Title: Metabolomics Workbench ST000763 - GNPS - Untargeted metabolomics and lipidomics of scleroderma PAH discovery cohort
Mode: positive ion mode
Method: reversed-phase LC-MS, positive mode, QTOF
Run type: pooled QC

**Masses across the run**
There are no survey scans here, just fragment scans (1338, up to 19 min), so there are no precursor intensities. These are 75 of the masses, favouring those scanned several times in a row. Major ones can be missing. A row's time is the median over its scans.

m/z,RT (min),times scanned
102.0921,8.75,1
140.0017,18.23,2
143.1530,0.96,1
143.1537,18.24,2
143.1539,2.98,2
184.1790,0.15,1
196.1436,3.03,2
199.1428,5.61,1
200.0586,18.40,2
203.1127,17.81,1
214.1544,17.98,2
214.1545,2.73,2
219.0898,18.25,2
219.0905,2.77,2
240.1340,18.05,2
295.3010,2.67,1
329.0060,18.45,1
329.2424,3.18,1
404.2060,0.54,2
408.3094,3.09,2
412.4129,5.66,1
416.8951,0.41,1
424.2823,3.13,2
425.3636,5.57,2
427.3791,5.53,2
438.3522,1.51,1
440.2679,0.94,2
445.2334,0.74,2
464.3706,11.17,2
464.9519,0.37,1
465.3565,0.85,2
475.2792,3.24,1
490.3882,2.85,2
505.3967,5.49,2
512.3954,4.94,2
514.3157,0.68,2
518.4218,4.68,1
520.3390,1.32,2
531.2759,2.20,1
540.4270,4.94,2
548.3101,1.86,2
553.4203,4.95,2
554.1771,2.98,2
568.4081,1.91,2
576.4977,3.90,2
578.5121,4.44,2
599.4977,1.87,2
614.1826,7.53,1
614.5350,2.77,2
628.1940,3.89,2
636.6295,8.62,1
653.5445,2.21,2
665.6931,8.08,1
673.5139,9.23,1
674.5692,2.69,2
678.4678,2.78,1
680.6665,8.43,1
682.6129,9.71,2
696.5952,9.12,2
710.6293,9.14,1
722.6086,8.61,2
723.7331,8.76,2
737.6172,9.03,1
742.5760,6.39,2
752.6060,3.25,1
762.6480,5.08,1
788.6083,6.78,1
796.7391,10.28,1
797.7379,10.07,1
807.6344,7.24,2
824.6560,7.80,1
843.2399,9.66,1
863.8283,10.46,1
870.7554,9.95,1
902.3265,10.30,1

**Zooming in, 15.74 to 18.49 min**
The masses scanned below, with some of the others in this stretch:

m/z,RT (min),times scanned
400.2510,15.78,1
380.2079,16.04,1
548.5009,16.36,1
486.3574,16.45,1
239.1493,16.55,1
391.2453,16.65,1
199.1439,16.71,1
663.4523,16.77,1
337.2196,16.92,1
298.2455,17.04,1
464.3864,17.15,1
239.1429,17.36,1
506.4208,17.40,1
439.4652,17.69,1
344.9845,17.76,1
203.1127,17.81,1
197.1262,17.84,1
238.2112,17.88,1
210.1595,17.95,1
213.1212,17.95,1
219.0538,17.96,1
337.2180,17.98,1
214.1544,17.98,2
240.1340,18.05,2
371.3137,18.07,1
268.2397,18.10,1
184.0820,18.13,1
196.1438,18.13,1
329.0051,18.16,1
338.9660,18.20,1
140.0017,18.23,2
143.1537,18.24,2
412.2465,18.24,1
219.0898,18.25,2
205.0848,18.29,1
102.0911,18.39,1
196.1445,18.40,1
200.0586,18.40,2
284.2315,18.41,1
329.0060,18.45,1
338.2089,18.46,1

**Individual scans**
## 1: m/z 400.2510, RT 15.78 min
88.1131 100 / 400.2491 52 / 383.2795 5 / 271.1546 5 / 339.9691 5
Candidate ion formulas, none certain: C21H38NO4S+, score 0.28. Fragments with one fitting formula: 88.1131 C5H14N+.

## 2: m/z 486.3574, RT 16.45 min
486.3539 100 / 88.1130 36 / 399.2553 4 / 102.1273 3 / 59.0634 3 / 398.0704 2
Tentative composition C28H49NNaO4+. This ion alone may not settle the call.
Fragment ions:
88.1130 C5H14N+
102.1273 C6H16N+
486.3539 C28H49NNaO4+ precursor

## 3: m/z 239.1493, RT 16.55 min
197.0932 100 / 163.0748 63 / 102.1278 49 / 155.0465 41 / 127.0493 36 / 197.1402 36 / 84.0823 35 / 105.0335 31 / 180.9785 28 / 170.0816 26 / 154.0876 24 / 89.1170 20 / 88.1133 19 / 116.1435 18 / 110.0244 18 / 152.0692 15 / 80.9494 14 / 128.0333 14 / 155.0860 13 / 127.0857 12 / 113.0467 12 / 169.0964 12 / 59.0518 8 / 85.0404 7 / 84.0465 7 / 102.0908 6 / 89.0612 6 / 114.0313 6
Fragments with one fitting formula: 116.1435 C7H18N+, 110.0244 C5H4NO2+, 102.1278 C6H16N+, 85.0404 C3H5N2O+.

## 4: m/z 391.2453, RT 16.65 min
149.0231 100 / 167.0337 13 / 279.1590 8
Candidate ion formulas, none certain: C21H36NaO5+, score 0.10.

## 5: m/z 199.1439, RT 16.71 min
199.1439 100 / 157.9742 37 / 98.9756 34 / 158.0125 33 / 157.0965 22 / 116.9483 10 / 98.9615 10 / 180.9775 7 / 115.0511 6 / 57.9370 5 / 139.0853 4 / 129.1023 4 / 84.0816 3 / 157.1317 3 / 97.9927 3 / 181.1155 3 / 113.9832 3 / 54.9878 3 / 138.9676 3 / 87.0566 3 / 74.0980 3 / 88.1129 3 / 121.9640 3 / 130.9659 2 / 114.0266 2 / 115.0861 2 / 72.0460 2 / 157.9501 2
Tentative composition C10H19N2O2+. The call may need more than this one scan.

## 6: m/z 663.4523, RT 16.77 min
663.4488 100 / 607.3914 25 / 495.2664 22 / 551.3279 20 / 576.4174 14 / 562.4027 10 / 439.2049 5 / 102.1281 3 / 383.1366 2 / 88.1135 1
Neutral losses: C4H8 to 607.3914. Fragments with one fitting formula: 102.1281 C6H16N+.

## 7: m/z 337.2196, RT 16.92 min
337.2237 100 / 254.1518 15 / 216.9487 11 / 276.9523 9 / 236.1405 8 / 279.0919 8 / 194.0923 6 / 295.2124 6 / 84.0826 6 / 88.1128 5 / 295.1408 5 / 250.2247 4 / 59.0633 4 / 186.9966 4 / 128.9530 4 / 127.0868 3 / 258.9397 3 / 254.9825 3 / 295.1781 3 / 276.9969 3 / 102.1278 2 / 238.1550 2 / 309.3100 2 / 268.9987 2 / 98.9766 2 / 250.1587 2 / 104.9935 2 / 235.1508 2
Fragments with one fitting formula: 102.1278 C6H16N+, 88.1128 C5H14N+.

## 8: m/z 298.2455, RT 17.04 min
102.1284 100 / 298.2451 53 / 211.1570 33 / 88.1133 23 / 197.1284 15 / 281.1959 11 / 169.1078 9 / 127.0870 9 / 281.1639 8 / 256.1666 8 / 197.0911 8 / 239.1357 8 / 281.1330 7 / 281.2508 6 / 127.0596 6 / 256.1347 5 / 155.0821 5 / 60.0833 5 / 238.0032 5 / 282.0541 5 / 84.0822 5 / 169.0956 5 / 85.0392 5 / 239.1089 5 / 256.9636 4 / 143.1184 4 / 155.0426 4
Fragments with one fitting formula: 102.1284 C6H16N+.

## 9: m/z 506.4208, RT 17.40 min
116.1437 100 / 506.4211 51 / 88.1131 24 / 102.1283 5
Candidate ion formulas, none certain: C31H56NO4+, score 0.88. If right, neutral C31H55NO4, [M+H]+. Under C31H56NO4+: assigned ions: 116.1437 C7H18N+, 102.1283 C6H16N+, 88.1131 C5H14N+.

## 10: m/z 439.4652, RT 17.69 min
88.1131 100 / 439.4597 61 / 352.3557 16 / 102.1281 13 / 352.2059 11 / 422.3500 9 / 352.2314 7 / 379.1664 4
Fragments with one fitting formula: 102.1281 C6H16N+, 88.1131 C5H14N+.

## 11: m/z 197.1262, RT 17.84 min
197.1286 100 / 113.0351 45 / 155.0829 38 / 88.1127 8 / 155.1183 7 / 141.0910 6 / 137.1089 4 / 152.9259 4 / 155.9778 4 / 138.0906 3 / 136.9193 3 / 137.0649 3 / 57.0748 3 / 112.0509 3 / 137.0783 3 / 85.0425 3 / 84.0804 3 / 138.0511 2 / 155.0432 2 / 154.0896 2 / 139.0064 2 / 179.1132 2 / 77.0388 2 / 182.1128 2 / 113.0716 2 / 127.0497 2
C10H17N2O2+; most likely C10H16N2O2 as [M+H]+. No structure assigned.
Fragment ions:
77.0388 C6H5+
84.0804 C5H10N+
88.1127 C5H14N+
113.0351 C4H5N2O2+ (loss of C6H12)
113.0716 C5H9N2O+ (loss of C5H8O)
127.0497 C5H7N2O2+ (loss of C5H10)
138.0906 C8H12NO+ (loss of C2H5NO)
141.0910 C8H13O2+ (loss of C2H4N2)
155.1183 C8H15N2O+ (loss of C2H2O)
197.1286 C10H17N2O2+ precursor

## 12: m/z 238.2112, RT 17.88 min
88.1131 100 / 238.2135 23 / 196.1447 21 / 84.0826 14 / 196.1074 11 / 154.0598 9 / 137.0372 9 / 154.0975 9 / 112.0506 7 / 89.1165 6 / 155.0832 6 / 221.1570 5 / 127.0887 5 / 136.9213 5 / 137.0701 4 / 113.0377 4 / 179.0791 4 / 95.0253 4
Unknown.

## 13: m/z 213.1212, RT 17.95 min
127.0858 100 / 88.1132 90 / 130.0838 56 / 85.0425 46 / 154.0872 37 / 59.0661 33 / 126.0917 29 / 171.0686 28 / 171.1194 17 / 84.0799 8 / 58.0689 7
Fragments with one fitting formula: 84.0799 C5H10N+.

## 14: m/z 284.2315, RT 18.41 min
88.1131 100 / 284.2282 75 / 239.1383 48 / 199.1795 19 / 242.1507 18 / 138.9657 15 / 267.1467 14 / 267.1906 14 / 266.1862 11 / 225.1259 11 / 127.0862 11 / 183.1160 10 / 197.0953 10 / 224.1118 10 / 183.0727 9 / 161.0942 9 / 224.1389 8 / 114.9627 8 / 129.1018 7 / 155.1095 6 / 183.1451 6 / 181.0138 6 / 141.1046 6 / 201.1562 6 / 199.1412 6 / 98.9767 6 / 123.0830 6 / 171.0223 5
Fragments with one fitting formula: 88.1131 C5H14N+.

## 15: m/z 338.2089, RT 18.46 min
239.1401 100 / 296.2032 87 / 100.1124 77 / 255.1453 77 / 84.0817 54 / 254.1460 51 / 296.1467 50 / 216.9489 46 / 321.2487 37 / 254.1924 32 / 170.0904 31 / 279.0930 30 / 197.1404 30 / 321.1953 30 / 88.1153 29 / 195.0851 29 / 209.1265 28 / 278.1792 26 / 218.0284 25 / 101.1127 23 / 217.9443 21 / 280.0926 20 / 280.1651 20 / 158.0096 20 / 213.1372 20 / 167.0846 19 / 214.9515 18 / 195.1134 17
Fragments with one fitting formula: 100.1124 C6H14N+, 84.0817 C5H10N+.

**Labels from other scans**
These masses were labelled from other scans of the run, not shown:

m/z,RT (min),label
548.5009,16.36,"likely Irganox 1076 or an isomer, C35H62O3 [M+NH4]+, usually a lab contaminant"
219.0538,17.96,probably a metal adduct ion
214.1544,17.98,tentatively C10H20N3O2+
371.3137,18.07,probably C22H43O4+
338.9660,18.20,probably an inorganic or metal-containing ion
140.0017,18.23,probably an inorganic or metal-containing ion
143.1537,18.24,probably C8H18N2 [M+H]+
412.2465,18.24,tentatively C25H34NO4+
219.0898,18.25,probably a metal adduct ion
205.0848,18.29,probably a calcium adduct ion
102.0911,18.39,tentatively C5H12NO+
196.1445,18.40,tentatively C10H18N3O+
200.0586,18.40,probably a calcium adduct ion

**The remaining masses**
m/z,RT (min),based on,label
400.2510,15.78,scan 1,unlabelled
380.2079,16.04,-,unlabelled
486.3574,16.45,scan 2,tentatively C28H49NNaO4+
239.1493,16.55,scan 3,unlabelled
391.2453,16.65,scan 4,unlabelled
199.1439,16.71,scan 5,tentatively C10H19N2O2+
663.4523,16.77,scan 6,unlabelled
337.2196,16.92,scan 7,unlabelled
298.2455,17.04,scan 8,unlabelled
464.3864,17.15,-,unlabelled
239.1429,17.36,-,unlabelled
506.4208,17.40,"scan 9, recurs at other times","unlabelled (perhaps background, or a peak's tail)"
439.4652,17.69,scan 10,unlabelled
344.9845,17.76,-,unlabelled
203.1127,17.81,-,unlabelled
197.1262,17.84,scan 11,probably C10H16N2O2 [M+H]+
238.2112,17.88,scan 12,unlabelled
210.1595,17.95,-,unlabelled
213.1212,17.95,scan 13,unlabelled
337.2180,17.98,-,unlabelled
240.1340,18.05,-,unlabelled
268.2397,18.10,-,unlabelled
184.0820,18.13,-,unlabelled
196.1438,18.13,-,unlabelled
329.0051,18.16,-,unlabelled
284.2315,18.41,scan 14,unlabelled
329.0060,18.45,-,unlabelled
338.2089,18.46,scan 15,unlabelled